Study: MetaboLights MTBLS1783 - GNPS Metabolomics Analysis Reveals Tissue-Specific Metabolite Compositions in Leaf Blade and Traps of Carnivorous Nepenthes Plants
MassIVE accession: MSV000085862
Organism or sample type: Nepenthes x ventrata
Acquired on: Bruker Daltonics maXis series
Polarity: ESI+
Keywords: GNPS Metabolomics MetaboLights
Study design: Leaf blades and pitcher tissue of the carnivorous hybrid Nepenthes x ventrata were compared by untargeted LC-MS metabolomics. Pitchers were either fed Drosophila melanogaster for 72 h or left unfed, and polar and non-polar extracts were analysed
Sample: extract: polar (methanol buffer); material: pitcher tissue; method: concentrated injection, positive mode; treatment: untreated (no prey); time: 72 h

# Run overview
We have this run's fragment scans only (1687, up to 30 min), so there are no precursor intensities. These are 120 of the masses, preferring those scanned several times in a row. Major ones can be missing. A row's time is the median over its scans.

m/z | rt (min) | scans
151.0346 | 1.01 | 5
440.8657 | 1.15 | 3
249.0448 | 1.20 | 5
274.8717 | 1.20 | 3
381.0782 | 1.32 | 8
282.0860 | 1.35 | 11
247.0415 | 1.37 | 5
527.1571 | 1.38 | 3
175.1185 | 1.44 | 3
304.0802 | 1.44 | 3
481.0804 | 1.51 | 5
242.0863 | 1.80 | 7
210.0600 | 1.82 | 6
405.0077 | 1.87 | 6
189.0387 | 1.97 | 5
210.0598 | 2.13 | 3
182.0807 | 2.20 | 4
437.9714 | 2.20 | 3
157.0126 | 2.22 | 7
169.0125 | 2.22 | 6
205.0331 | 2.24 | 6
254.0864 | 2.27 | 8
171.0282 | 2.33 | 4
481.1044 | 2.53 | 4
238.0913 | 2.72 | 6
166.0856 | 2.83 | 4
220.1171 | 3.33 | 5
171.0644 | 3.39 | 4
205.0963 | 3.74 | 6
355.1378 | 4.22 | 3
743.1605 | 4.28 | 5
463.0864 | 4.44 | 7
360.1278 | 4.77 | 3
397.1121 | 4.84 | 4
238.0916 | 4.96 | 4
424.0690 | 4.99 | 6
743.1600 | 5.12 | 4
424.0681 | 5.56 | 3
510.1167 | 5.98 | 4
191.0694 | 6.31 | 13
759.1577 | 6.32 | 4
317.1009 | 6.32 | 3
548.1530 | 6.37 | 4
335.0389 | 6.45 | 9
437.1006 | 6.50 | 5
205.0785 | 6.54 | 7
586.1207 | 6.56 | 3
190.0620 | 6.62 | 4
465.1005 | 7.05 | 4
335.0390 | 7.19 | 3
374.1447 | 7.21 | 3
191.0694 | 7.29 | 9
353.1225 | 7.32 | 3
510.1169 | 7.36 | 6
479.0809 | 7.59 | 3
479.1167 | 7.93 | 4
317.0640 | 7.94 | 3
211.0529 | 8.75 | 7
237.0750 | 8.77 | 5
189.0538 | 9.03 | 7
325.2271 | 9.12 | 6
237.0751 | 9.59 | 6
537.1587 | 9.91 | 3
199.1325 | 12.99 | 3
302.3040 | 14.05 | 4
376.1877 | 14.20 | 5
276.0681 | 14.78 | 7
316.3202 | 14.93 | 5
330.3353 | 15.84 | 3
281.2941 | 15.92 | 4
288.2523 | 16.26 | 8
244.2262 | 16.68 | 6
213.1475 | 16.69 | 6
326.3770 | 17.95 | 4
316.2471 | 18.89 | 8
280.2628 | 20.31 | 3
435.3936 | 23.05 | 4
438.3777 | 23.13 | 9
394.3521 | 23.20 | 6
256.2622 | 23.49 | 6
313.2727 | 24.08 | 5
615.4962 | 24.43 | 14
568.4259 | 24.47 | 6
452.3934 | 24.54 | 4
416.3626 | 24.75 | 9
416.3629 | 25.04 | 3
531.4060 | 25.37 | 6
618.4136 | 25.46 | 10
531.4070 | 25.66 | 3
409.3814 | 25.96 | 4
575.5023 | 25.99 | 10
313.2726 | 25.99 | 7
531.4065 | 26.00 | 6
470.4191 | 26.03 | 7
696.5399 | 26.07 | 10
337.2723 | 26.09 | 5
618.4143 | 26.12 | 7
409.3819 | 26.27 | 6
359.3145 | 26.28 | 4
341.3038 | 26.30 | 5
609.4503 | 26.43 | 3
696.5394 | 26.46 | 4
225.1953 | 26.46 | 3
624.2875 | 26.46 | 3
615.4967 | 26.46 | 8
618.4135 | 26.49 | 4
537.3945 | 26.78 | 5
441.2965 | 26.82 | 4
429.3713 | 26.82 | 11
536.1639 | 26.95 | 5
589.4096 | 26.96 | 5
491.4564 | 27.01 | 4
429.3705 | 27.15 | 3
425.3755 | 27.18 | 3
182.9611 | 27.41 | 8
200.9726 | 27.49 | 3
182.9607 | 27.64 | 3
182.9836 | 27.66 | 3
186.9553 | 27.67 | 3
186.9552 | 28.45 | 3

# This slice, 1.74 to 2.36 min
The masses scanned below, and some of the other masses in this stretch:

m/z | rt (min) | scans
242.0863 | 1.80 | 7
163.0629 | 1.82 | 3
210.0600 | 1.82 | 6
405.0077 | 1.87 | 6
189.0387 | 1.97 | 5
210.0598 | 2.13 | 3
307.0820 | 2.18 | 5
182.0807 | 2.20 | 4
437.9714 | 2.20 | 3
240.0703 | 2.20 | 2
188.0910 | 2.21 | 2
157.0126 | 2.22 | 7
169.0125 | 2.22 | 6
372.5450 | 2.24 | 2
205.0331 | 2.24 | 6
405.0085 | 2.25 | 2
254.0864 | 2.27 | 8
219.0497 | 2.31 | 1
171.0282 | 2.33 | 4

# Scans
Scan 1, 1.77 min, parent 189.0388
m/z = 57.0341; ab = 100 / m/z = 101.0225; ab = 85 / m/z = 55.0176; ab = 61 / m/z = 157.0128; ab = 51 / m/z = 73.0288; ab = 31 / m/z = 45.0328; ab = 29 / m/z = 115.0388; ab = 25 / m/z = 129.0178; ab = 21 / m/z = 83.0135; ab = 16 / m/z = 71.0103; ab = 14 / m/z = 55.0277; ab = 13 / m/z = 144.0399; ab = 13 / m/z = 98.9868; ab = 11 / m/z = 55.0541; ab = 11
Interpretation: Likely formula C7H8O6 ([M+H]+, ion C7H9O6+).
Peaks:
  m/z 45.0328 C2H5O+
  m/z 55.0176 C3H3O+
  m/z 55.0541 C4H7+
  m/z 57.0341 C3H5O+
  m/z 73.0288 C3H5O2+
  m/z 83.0135 C4H3O2+
  m/z 101.0225 C4H5O3+
  m/z 115.0388 C5H7O3+
  m/z 129.0178 C5H5O4+
  m/z 157.0128 C6H5O5+
Possible structures for C7H8O6 [M+H]+ (probability):
  5-(1-hydroxy-2-methoxyethyl)oxolane-2,3,4-trione, COCC(O)C1OC(=O)C(=O)C1=O (0.05)
  COC1=C(O)C(=O)OC1C(=O)CO (in silico) (0.04)
  COC(=O)C1OC(=O)C(O)=C1OC (in silico) (0.04)
  not listed (0.87)

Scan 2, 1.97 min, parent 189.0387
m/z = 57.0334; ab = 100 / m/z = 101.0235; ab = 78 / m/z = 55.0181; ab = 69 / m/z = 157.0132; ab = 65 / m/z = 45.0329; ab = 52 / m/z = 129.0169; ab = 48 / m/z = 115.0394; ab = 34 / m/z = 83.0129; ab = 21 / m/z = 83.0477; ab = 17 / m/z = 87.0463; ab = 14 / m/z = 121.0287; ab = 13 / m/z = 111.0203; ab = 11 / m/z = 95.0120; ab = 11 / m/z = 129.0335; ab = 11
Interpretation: Likely formula C7H8O6 ([M+H]+, ion C7H9O6+).
Peaks:
  m/z 45.0329 C2H5O+
  m/z 55.0181 C3H3O+
  m/z 57.0334 C3H5O+
  m/z 83.0129 C4H3O2+
  m/z 83.0477 C5H7O+
  m/z 95.0120 C5H3O2+
  m/z 101.0235 C4H5O3+
  m/z 115.0394 C5H7O3+
  m/z 129.0169 C5H5O4+
  m/z 157.0132 C6H5O5+
Possible structures for C7H8O6 [M+H]+ (probability):
  5-(1-hydroxy-2-methoxyethyl)oxolane-2,3,4-trione, COCC(O)C1OC(=O)C(=O)C1=O (0.05)
  COC1=C(O)C(=O)OC1C(=O)CO (in silico) (0.04)
  COC(=O)C1OC(=O)C(O)=C1OC (in silico) (0.04)
  not listed (0.87)

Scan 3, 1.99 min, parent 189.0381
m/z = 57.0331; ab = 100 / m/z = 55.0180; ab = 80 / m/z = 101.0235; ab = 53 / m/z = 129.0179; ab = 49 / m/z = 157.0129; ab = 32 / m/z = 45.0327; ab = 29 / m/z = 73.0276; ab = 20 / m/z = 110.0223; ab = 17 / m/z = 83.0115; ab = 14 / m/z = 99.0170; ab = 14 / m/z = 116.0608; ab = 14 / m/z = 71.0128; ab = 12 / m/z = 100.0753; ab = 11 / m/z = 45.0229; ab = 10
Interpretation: Likely formula C7H8O6 ([M+H]+, ion C7H9O6+).
Peaks:
  m/z 45.0327 C2H5O+
  m/z 55.0180 C3H3O+
  m/z 57.0331 C3H5O+
  m/z 71.0128 C3H3O2+
  m/z 73.0276 C3H5O2+
  m/z 83.0115 C4H3O2+
  m/z 101.0235 C4H5O3+
  m/z 129.0179 C5H5O4+
  m/z 157.0129 C6H5O5+
Possible structures for C7H8O6 [M+H]+ (probability):
  5-(1-hydroxy-2-methoxyethyl)oxolane-2,3,4-trione, COCC(O)C1OC(=O)C(=O)C1=O (0.05)
  COC1=C(O)C(=O)OC1C(=O)CO (in silico) (0.04)
  COC(=O)C1OC(=O)C(O)=C1OC (in silico) (0.04)
  not listed (0.87)

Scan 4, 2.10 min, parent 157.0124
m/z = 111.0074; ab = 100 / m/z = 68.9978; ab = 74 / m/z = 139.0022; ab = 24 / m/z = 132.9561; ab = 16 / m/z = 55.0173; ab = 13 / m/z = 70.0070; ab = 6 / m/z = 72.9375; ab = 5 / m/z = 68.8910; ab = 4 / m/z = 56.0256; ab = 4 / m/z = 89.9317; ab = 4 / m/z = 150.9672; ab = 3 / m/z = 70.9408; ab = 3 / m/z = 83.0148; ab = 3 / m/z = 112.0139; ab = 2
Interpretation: Composition C6H5O5+; not identified further. Possibly formed in the source.
Peaks:
  m/z 55.0173 C3H3O+
  m/z 68.9978 C3HO2+
  m/z 111.0074 C5H3O3+

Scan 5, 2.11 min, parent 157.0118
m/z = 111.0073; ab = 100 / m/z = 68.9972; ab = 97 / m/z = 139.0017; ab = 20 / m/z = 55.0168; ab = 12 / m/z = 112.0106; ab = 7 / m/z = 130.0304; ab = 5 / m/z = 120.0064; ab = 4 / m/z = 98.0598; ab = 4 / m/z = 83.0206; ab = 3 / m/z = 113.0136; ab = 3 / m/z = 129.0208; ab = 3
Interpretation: Composition C6H5O5+; not identified further. Possibly formed in the source.
Peaks:
  m/z 55.0168 C3H3O+
  m/z 68.9972 C3HO2+
  m/z 111.0073 C5H3O3+

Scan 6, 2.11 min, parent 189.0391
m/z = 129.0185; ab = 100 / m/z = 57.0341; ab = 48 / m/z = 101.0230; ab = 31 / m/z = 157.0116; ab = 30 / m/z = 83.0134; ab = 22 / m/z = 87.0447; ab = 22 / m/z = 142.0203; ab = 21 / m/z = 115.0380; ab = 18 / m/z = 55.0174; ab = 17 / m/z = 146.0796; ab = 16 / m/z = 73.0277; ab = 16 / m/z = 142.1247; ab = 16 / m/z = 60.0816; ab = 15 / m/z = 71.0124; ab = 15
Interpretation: Composition C7H9O6+; not identified further.
Peaks:
  m/z 55.0174 C3H3O+
  m/z 57.0341 C3H5O+
  m/z 71.0124 C3H3O2+
  m/z 73.0277 C3H5O2+
  m/z 83.0134 C4H3O2+
  m/z 87.0447 C4H7O2+
  m/z 101.0230 C4H5O3+
  m/z 115.0380 C5H7O3+
  m/z 129.0185 C5H5O4+
  m/z 157.0116 C6H5O5+
Possible structures for C7H8O6 [M+H]+ (probability):
  methyl 5-hydroxy-3,4-dioxooxane-2-carboxylate, COC(=O)C1OCC(O)C(=O)C1=O (0.14)
  6-methoxy-2,5,6-trioxohexanoic acid, COC(=O)C(=O)CCC(=O)C(=O)O (0.08)
  COC(=O)C(O)C1OC(=O)C=C1O (0.04)
  not listed (0.74)

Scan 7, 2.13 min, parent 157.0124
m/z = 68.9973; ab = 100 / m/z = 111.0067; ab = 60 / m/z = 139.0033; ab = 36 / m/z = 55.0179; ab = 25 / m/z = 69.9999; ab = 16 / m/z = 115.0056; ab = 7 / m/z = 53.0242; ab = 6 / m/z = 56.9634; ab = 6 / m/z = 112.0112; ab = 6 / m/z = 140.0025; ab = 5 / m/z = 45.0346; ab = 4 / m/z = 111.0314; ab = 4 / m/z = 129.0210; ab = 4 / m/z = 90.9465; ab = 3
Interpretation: Composition C6H5O5+; not identified further. Possibly formed in the source.
Peaks:
  m/z 55.0179 C3H3O+
  m/z 68.9973 C3HO2+
  m/z 111.0067 C5H3O3+

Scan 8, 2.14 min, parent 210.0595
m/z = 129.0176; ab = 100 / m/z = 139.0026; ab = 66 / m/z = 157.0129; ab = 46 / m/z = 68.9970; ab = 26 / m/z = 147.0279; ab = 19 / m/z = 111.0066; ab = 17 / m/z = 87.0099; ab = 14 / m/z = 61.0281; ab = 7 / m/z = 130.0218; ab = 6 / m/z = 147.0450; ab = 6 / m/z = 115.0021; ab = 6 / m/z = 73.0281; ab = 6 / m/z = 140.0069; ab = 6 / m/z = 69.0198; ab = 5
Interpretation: Likely Citric acid, O=C(O)CC(O)(CC(=O)O)C(=O)O (C6H8O7, [M+NH4]+).
Peaks:
  m/z 61.0281 C2H5O2+
  m/z 68.9970 C3HO2+
  m/z 73.0281 C3H5O2+
  m/z 111.0066 C5H3O3+
  m/z 115.0021 C4H3O4+
  m/z 129.0176 C5H5O4+
  m/z 147.0279 C5H7O5+
  m/z 157.0129 C6H5O5+
Possible structures for C6H8O7 [M+NH4]+ (probability):
  Citric acid, O=C(O)CC(O)(CC(=O)O)C(=O)O (0.80)
  not listed (0.20)

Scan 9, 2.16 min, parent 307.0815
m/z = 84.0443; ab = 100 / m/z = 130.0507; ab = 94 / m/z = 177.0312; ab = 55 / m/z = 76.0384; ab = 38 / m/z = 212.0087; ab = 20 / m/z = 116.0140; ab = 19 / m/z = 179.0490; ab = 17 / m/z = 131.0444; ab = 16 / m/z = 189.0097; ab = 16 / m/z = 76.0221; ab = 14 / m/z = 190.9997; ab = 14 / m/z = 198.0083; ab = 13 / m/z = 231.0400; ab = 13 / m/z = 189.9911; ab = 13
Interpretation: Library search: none. Formula: undetermined. Low-mass fragments fit 84.0443 C4H6NO+, 76.0384 C2H6NO2+.

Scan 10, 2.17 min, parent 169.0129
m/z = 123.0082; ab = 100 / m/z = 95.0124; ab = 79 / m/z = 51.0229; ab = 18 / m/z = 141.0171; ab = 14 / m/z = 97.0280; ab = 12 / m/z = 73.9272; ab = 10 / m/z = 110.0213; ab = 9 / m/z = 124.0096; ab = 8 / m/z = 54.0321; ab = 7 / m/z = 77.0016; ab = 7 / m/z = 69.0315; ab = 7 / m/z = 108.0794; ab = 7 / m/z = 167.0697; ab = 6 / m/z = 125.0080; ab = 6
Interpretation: Composition C7H5O5+; not identified further.
Peaks:
  m/z 51.0229 C4H3+
  m/z 95.0124 C5H3O2+
  m/z 97.0280 C5H5O2+
  m/z 141.0171 C6H5O4+

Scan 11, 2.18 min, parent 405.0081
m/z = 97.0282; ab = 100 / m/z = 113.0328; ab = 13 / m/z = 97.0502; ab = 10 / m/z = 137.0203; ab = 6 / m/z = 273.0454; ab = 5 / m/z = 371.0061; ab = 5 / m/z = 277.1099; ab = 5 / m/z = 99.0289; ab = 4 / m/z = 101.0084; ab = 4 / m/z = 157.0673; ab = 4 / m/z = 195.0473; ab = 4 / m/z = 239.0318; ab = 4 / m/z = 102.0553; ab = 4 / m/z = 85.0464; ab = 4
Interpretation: Likely Uridine 5'-diphosphate, O=c1ccn(C2OC(COP(=O)(O)OP(=O)(O)O)C(O)C2O)c(=O)[nH]1 (C9H14N2O12P2, [M+H]+). Likely class: Pyrimidine nucleotides.
Peaks:
  m/z 97.0282 C5H5O2+
  m/z 102.0553 C4H8NO2+
  m/z 239.0318 C7H12O7P+
Possible structures for C9H14N2O12P2 [M+H]+ (probability):
  Uridine 5'-diphosphate, O=c1ccn(C2OC(COP(=O)(O)OP(=O)(O)O)C(O)C2O)c(=O)[nH]1 (0.78)
  O=c1cc(P(=O)(O)O)n(C2OC(COP(=O)(O)O)C(O)C2O)c(=O)[nH]1 (0.05)
  not listed (0.17)

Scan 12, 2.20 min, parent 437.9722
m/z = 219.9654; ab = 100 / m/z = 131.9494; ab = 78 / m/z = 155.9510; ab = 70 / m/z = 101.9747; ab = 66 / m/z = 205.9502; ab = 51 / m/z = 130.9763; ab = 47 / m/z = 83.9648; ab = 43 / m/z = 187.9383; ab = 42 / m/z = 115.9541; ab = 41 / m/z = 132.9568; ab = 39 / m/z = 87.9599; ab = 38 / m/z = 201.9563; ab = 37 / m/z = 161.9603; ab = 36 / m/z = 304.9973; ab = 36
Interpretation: Likely inorganic or metal-containing ion. A better scan would help confirm this.

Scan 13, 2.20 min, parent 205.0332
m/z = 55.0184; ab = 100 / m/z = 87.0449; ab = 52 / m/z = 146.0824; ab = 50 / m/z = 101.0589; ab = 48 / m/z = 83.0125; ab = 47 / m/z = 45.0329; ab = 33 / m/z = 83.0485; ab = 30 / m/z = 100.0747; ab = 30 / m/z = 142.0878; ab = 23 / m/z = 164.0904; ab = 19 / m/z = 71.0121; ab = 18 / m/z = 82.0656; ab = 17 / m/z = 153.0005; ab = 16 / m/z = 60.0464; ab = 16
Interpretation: Ion formula probably C7H9O7+.
Peaks:
  m/z 45.0329 C2H5O+
  m/z 55.0184 C3H3O+
  m/z 71.0121 C3H3O2+
  m/z 83.0125 C4H3O2+
  m/z 83.0485 C5H7O+
  m/z 87.0449 C4H7O2+

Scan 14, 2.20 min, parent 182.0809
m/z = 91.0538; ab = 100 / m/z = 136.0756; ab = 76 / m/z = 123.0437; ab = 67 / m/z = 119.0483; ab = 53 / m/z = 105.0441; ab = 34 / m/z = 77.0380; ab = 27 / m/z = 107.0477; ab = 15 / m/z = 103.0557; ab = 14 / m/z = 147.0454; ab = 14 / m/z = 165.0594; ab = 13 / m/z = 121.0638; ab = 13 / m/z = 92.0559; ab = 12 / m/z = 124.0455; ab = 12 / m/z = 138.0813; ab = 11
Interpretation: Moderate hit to Tyrosine, NC(Cc1ccc(O)cc1)C(=O)O; C9H11NO3 as [M+H]+. The formula is firmer than the structure.
Peaks:
  m/z 77.0380 C6H5+
  m/z 91.0538 C7H7+
  m/z 107.0477 C7H7O+
  m/z 119.0483 C8H7O+
  m/z 121.0638 C8H9O+
  m/z 123.0437 C7H7O2+
  m/z 136.0756 C8H10NO+

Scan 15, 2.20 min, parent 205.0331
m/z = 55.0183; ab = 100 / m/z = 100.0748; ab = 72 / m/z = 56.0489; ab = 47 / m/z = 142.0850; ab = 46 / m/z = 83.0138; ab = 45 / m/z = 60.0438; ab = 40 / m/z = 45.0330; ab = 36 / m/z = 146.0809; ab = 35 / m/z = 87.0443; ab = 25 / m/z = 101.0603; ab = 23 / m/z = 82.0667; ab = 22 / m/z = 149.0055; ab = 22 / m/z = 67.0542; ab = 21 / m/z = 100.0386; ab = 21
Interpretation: Ion formula probably C7H9O7+. Much of the strong signal is not assigned to this ion.

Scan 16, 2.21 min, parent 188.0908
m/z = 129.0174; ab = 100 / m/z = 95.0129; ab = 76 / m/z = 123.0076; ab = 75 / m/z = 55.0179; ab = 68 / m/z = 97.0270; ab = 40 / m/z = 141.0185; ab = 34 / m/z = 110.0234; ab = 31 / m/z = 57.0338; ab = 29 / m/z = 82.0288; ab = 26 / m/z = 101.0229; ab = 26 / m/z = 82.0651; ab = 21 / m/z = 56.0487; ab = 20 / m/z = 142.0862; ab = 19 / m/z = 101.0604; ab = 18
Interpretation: Composition C8H14NO4+; not identified further.
Peaks:
  m/z 55.0179 C3H3O+
  m/z 56.0487 C3H6N+
  m/z 57.0338 C3H5O+
  m/z 82.0288 C4H4NO+
  m/z 82.0651 C5H8N+
  m/z 95.0129 C5H3O2+
  m/z 97.0270 C5H5O2+
  m/z 101.0229 C4H5O3+
  m/z 101.0604 C5H9O2+
  m/z 110.0234 C5H4NO2+
  m/z 129.0174 C5H5O4+
  m/z 142.0862 C7H12NO2+

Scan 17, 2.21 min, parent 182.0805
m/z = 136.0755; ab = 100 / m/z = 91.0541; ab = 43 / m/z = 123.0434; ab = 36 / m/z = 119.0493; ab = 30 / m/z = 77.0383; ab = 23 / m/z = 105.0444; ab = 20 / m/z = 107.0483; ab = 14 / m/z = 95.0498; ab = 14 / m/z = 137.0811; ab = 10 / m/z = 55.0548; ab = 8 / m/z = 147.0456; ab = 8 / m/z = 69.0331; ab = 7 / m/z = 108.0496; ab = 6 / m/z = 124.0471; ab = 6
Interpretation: Tentative: Tyrosine (C9H11NO3, [M+H]+), NC(Cc1ccc(O)cc1)C(=O)O, or a close isomer.
Peaks:
  m/z 77.0383 C6H5+
  m/z 91.0541 C7H7+
  m/z 95.0498 C6H7O+
  m/z 107.0483 C7H7O+
  m/z 119.0493 C8H7O+
  m/z 123.0434 C7H7O2+
  m/z 136.0755 C8H10NO+

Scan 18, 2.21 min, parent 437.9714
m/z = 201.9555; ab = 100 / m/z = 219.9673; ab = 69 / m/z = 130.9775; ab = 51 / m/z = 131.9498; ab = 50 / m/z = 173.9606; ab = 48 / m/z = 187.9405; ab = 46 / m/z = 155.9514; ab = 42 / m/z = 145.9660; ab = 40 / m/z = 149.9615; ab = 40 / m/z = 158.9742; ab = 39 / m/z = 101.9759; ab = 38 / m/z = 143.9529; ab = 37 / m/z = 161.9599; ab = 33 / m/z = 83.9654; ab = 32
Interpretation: Likely inorganic or metal-containing ion.

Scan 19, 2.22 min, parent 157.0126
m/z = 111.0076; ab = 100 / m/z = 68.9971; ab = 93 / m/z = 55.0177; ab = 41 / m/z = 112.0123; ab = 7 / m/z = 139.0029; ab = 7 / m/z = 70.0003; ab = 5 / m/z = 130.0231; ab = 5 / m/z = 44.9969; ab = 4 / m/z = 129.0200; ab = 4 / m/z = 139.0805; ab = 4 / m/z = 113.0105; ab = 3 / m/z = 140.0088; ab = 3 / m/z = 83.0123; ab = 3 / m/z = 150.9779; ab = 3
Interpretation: Composition C6H5O5+; not identified further.
Peaks:
  m/z 44.9969 CHO2+
  m/z 55.0177 C3H3O+
  m/z 68.9971 C3HO2+
  m/z 111.0076 C5H3O3+

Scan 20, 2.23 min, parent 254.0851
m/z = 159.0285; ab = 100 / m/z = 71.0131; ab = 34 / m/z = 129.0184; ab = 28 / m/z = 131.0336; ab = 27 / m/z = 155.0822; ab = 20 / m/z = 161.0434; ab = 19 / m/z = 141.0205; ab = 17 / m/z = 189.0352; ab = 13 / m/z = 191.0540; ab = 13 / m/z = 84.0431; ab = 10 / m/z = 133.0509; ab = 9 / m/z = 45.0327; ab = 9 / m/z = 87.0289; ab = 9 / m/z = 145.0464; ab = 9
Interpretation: Composition C8H16NO8+; not identified further.
Peaks:
  m/z 45.0327 C2H5O+
  m/z 71.0131 C3H3O2+
  m/z 84.0431 C4H6NO+
  m/z 129.0184 C5H5O4+
  m/z 131.0336 C5H7O4+
  m/z 159.0285 C6H7O5+
  m/z 161.0434 C6H9O5+
  m/z 191.0540 C7H11O6+

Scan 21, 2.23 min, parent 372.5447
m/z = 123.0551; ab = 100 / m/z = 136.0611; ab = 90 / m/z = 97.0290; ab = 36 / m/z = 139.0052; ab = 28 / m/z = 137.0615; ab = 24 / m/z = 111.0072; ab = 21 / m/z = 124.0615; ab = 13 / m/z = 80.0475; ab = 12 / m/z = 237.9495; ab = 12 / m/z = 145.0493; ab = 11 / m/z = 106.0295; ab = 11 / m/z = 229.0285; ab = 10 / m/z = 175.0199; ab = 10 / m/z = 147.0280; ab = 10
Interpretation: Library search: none. Formula: undetermined. Low-mass fragments fit 111.0072 C5H3O3+, 97.0290 C5H5O2+.

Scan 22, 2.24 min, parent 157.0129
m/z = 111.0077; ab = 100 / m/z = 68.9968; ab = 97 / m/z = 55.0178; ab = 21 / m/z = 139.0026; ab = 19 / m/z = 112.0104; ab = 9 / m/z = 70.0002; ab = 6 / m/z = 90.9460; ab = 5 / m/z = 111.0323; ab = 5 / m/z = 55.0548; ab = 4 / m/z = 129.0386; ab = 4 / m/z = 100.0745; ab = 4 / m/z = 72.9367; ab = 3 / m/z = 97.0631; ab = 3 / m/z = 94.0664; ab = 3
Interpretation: Likely formula C6H4O5 ([M+H]+, ion C6H5O5+).
Peaks:
  m/z 55.0178 C3H3O+
  m/z 68.9968 C3HO2+
  m/z 111.0077 C5H3O3+
Possible structures for C6H4O5 [M+H]+ (probability):
  4-hydroxy-6-oxopyran-2-carboxylic acid, O=C(O)c1cc(O)cc(=O)o1 (0.09)
  2-hydroxy-6-oxopyran-4-carboxylic acid, O=C(O)c1cc(O)oc(=O)c1 (0.09)
  4-hydroxy-6-oxopyran-3-carboxylic acid, O=C(O)c1coc(=O)cc1O (0.06)
  not listed (0.76)

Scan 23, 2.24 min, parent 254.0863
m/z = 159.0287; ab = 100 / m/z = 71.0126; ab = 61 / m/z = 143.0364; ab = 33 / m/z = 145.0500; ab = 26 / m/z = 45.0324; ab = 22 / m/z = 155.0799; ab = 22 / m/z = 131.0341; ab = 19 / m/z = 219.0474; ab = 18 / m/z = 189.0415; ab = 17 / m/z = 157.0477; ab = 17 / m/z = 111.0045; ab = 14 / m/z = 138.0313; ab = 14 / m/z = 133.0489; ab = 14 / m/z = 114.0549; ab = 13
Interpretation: Likely formula C8H12O8 ([M+NH4]+, ion C8H16NO8+). A better scan would help confirm this.
Peaks:
  m/z 45.0324 C2H5O+
  m/z 71.0126 C3H3O2+
  m/z 131.0341 C5H7O4+
  m/z 133.0489 C5H9O4+
  m/z 138.0313 C7H6O3+•
  m/z 145.0500 C6H9O4+
  m/z 159.0287 C6H7O5+
Possible structures for C8H12O8 [M+NH4]+ (probability):
  COC(=O)C(O)C(O)(CC(=O)O)C(=O)OC (0.10)
  COC(=O)C1OC(O)C(O)OC1C(=O)OC (in silico) (0.04)
  not listed (0.86)

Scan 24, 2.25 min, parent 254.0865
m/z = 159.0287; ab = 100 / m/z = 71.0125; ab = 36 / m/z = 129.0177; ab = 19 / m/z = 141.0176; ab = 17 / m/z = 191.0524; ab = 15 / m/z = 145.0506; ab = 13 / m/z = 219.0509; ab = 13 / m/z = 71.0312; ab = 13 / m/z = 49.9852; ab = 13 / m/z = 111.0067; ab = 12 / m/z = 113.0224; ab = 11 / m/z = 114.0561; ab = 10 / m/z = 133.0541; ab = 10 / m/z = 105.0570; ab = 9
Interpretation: Ion formula probably C8H16NO8+.
Peaks:
  m/z 71.0125 C3H3O2+
  m/z 111.0067 C5H3O3+
  m/z 113.0224 C5H5O3+
  m/z 129.0177 C5H5O4+
  m/z 141.0176 C6H5O4+
  m/z 159.0287 C6H7O5+
  m/z 219.0509 C8H11O7+
Possible structures for C8H12O8 [M+NH4]+ (probability):
  6-acetyloxy-glucuronic acid, CC(=O)OC1OC(C(=O)O)C(O)C(O)C1O (0.21)
  not listed (0.79)

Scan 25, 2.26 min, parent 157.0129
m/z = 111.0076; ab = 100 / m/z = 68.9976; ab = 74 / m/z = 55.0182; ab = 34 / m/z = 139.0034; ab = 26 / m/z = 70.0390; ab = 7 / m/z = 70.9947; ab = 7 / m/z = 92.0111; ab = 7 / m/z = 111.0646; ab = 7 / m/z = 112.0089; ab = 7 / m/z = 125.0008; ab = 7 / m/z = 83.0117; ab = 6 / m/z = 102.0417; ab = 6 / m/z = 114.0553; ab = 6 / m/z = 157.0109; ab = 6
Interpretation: Likely formula C6H4O5 ([M+H]+, ion C6H5O5+).
Peaks:
  m/z 55.0182 C3H3O+
  m/z 68.9976 C3HO2+
  m/z 83.0117 C4H3O2+
  m/z 111.0076 C5H3O3+
  m/z 157.0109 precursor
Possible structures for C6H4O5 [M+H]+ (probability):
  4-hydroxy-6-oxopyran-2-carboxylic acid, O=C(O)c1cc(O)cc(=O)o1 (0.09)
  2-hydroxy-6-oxopyran-4-carboxylic acid, O=C(O)c1cc(O)oc(=O)c1 (0.09)
  4-hydroxy-6-oxopyran-3-carboxylic acid, O=C(O)c1coc(=O)cc1O (0.06)
  not listed (0.76)

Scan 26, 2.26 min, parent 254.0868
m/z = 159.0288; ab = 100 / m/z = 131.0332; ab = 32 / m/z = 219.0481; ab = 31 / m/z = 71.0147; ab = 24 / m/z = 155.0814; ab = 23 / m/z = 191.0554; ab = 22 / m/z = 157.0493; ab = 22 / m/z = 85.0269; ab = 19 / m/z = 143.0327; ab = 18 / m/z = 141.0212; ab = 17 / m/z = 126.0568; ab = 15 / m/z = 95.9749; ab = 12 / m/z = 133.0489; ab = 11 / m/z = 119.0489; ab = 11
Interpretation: Likely formula C8H12O8 ([M+NH4]+, ion C8H16NO8+).
Peaks:
  m/z 131.0332 C5H7O4+
  m/z 133.0489 C5H9O4+
  m/z 143.0327 C6H7O4+
  m/z 157.0493 C7H9O4+
  m/z 159.0288 C6H7O5+
  m/z 191.0554 C7H11O6+
  m/z 219.0481 C8H11O7+
Possible structures for C8H12O8 [M+NH4]+ (probability):
  COC(=O)C(O)C(O)(CC(=O)O)C(=O)OC (0.11)
  COC(=O)C1OC(O)C(O)OC1C(=O)OC (in silico) (0.04)
  not listed (0.85)

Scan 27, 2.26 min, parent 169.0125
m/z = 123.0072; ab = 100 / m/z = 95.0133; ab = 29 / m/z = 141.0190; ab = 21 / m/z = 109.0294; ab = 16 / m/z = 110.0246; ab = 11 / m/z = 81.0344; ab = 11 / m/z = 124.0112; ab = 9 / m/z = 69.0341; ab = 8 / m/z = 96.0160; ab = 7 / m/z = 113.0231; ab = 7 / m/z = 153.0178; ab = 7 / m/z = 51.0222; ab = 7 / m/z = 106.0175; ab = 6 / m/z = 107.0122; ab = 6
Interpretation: Composition C7H5O5+; not identified further.
Peaks:
  m/z 51.0222 C4H3+
  m/z 69.0341 C4H5O+
  m/z 81.0344 C5H5O+
  m/z 95.0133 C5H3O2+
  m/z 113.0231 C5H5O3+
  m/z 141.0190 C6H5O4+

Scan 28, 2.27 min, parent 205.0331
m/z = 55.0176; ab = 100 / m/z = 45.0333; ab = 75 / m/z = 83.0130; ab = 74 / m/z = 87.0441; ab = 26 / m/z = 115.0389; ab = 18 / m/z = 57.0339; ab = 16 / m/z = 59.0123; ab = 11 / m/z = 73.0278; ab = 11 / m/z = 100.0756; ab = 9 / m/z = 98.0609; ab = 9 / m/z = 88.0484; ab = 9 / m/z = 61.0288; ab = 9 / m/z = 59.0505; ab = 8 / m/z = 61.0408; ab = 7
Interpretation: Likely formula C7H8O7 ([M+H]+, ion C7H9O7+).
Peaks:
  m/z 45.0333 C2H5O+
  m/z 55.0176 C3H3O+
  m/z 57.0339 C3H5O+
  m/z 59.0123 C2H3O2+
  m/z 61.0288 C2H5O2+
  m/z 73.0278 C3H5O2+
  m/z 83.0130 C4H3O2+
  m/z 87.0441 C4H7O2+
  m/z 115.0389 C5H7O3+
Possible structures for C7H8O7 [M+H]+ (probability):
  COC(=O)C(O)C1COC(=O)C(=O)O1 (in silico) (0.08)
  dimethyl 2-oxo-1,3-dioxolane-4,5-dicarboxylate, COC(=O)C1OC(=O)OC1C(=O)OC (0.06)
  COC(=O)C1OC(=O)C(=O)OC1CO (in silico) (0.03)
  not listed (0.83)

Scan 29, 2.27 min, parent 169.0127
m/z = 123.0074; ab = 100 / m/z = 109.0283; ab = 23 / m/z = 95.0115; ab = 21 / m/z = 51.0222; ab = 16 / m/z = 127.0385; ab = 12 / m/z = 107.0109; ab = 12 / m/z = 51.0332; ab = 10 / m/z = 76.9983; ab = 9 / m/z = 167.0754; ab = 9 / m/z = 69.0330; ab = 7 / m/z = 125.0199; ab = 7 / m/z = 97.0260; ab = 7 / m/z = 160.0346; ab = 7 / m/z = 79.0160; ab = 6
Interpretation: Likely formula C7H4O5 ([M+H]+, ion C7H5O5+). A better scan would help confirm this.
Peaks:
  m/z 51.0222 C4H3+
  m/z 69.0330 C4H5O+
  m/z 95.0115 C5H3O2+
Possible structures for C7H4O5 [M+H]+ (probability):
  3-(2,5-dioxofuran-3-yl)prop-2-enoic acid, O=C(O)C=CC1=CC(=O)OC1=O (0.12)
  6-hydroxy-3,4-dioxocyclohexa-1,5-diene-1-carboxylic acid, O=C(O)C1=CC(=O)C(=O)C=C1O (0.06)
  O=Cc1cc(C(=O)O)oc(=O)c1 (in silico) (0.05)
  6-formyl-4-oxopyran-2-carboxylic acid, O=Cc1cc(=O)cc(C(=O)O)o1 (0.04)
  not listed (0.73)

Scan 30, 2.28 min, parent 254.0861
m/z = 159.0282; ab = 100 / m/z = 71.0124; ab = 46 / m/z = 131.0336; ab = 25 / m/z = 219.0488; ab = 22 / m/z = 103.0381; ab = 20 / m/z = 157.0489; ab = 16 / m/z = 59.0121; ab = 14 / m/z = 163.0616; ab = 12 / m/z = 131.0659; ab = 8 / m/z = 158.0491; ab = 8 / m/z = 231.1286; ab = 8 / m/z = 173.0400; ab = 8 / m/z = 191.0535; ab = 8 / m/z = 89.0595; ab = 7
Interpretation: Likely formula C8H12O8 ([M+NH4]+, ion C8H16NO8+).
Peaks:
  m/z 59.0121 C2H3O2+
  m/z 71.0124 C3H3O2+
  m/z 89.0595 C4H9O2+
  m/z 103.0381 C4H7O3+
  m/z 131.0336 C5H7O4+
  m/z 157.0489 C7H9O4+
  m/z 159.0282 C6H7O5+
  m/z 191.0535 C7H11O6+
  m/z 219.0488 C8H11O7+
Possible structures for C8H12O8 [M+NH4]+ (probability):
  COC(=O)C(O)C(O)(CC(=O)O)C(=O)OC (0.11)
  COC(=O)C1OC(O)C(O)OC1C(=O)OC (in silico) (0.04)
  not listed (0.85)

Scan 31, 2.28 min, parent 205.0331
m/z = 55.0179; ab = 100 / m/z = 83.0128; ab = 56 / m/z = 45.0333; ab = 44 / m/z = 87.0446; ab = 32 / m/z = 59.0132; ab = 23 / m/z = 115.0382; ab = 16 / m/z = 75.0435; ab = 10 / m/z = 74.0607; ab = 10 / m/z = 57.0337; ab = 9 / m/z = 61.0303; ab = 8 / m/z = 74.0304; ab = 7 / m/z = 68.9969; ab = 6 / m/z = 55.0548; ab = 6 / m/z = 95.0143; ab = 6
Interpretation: Likely formula C7H8O7 ([M+H]+, ion C7H9O7+).
Peaks:
  m/z 45.0333 C2H5O+
  m/z 55.0179 C3H3O+
  m/z 55.0548 C4H7+
  m/z 57.0337 C3H5O+
  m/z 59.0132 C2H3O2+
  m/z 68.9969 C3HO2+
  m/z 75.0435 C3H7O2+
  m/z 83.0128 C4H3O2+
  m/z 87.0446 C4H7O2+
  m/z 115.0382 C5H7O3+
Possible structures for C7H8O7 [M+H]+ (probability):
  COC(=O)C(O)C1COC(=O)C(=O)O1 (in silico) (0.08)
  dimethyl 2-oxo-1,3-dioxolane-4,5-dicarboxylate, COC(=O)C1OC(=O)OC1C(=O)OC (0.06)
  COC(=O)C1OC(=O)C(=O)OC1CO (in silico) (0.03)
  not listed (0.83)

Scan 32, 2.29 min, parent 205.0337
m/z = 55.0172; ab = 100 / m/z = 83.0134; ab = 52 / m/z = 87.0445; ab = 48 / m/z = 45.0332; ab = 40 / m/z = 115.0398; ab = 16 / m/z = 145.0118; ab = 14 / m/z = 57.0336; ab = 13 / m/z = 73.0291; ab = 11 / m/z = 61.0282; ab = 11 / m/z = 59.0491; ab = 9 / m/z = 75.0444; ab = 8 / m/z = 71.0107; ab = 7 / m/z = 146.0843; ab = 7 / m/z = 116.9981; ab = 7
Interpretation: Likely formula C7H8O7 ([M+H]+, ion C7H9O7+).
Peaks:
  m/z 45.0332 C2H5O+
  m/z 55.0172 C3H3O+
  m/z 57.0336 C3H5O+
  m/z 59.0491 C3H7O+
  m/z 61.0282 C2H5O2+
  m/z 73.0291 C3H5O2+
  m/z 75.0444 C3H7O2+
  m/z 83.0134 C4H3O2+
  m/z 87.0445 C4H7O2+
  m/z 115.0398 C5H7O3+
  m/z 145.0118 C5H5O5+
Possible structures for C7H8O7 [M+H]+ (probability):
  COC(=O)C(O)C1COC(=O)C(=O)O1 (in silico) (0.08)
  dimethyl 2-oxo-1,3-dioxolane-4,5-dicarboxylate, COC(=O)C1OC(=O)OC1C(=O)OC (0.06)
  COC(=O)C1OC(=O)C(=O)OC1CO (in silico) (0.03)
  not listed (0.83)

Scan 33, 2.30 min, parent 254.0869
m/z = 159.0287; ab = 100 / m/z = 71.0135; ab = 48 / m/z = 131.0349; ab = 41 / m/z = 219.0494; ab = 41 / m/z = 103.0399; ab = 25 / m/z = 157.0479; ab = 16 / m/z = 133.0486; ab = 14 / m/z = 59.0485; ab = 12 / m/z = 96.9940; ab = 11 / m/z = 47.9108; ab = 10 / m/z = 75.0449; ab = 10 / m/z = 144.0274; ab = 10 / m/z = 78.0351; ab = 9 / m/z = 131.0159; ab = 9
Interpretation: Likely formula C8H12O8 ([M+NH4]+, ion C8H16NO8+).
Peaks:
  m/z 59.0485 C3H7O+
  m/z 71.0135 C3H3O2+
  m/z 75.0449 C3H7O2+
  m/z 103.0399 C4H7O3+
  m/z 133.0486 C5H9O4+
  m/z 157.0479 C7H9O4+
  m/z 159.0287 C6H7O5+
  m/z 219.0494 C8H11O7+
Possible structures for C8H12O8 [M+NH4]+ (probability):
  COC(=O)C(O)C(O)(CC(=O)O)C(=O)OC (0.11)
  COC(=O)C1OC(O)C(O)OC1C(=O)OC (in silico) (0.04)
  not listed (0.85)

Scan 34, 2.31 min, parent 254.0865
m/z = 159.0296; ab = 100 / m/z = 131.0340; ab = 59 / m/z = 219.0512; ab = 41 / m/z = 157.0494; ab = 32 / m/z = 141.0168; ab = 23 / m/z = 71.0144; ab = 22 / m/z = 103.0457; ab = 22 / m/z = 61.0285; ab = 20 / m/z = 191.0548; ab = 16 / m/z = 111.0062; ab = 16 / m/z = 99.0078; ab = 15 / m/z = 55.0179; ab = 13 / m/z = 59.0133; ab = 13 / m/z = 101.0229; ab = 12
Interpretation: Likely formula C8H12O8 ([M+NH4]+, ion C8H16NO8+).
Peaks:
  m/z 55.0179 C3H3O+
  m/z 59.0133 C2H3O2+
  m/z 61.0285 C2H5O2+
  m/z 99.0078 C4H3O3+
  m/z 101.0229 C4H5O3+
  m/z 111.0062 C5H3O3+
  m/z 131.0340 C5H7O4+
  m/z 141.0168 C6H5O4+
  m/z 157.0494 C7H9O4+
  m/z 159.0296 C6H7O5+
  m/z 191.0548 C7H11O6+
Possible structures for C8H12O8 [M+NH4]+ (probability):
  COC(=O)C(O)C(O)(CC(=O)O)C(=O)OC (0.11)
  COC(=O)C1OC(O)C(O)OC1C(=O)OC (in silico) (0.04)
  not listed (0.85)

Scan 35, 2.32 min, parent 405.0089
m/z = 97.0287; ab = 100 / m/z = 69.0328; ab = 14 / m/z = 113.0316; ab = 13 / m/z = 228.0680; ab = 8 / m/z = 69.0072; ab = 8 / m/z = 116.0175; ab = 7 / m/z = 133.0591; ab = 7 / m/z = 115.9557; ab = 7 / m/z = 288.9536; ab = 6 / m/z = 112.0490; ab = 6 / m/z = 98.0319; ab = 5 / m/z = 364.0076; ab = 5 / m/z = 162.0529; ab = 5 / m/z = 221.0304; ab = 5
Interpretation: Likely Uridine 5'-diphosphate, O=c1ccn(C2OC(COP(=O)(O)OP(=O)(O)O)C(O)C2O)c(=O)[nH]1 or a close isomer (C9H14N2O12P2, [M+H]+). Likely class: Pyrimidine nucleotides.
Peaks:
  m/z 69.0072 C2HN2O+
  m/z 69.0328 C4H5O+
  m/z 97.0287 C5H5O2+
  m/z 133.0591 C4H9N2O3+
  m/z 221.0304 C6H10N2O5P+
Possible structures for C9H14N2O12P2 [M+H]+ (probability):
  Uridine 5'-diphosphate, O=c1ccn(C2OC(COP(=O)(O)OP(=O)(O)O)C(O)C2O)c(=O)[nH]1 (0.47)
  O=c1ccn(C2OC(COP(=O)(O)O)C(OP(=O)(O)O)C2O)c(=O)[nH]1 (0.05)
  not listed (0.48)

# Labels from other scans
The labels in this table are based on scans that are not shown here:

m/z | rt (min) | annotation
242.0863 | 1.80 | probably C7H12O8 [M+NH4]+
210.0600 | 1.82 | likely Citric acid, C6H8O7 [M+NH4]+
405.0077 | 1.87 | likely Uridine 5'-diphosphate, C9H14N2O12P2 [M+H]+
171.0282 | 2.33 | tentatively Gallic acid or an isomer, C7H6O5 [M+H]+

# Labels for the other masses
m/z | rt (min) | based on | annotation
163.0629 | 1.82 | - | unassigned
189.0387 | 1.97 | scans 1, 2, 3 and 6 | probably C7H8O6 [M+H]+
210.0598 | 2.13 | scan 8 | likely Citric acid, C6H8O7 [M+NH4]+
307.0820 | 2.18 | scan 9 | unassigned
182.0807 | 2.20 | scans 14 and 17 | tentatively Tyrosine or an isomer, C9H11NO3 [M+H]+
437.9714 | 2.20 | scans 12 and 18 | probably an inorganic or metal-containing ion
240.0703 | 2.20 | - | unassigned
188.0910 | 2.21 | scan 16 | C8H14NO4+
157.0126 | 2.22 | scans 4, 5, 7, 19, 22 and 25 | probably C6H4O5 [M+H]+
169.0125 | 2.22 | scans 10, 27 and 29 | probably C7H4O5 [M+H]+
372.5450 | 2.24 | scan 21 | unassigned
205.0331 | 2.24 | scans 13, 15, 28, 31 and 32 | probably C7H8O7 [M+H]+
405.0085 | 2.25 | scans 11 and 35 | likely Uridine 5'-diphosphate, C9H14N2O12P2 [M+H]+
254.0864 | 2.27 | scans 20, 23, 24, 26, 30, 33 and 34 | probably C8H12O8 [M+NH4]+
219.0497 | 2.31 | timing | probably [M+H-H2O]+ of the molecule that gives 254.0864 (C8H12O8)

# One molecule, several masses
- At 2.27 min, 2 masses probably come from one molecule, C8H12O8: 254.0864 [M+NH4]+ and 219.0497 [M+H-H2O]+.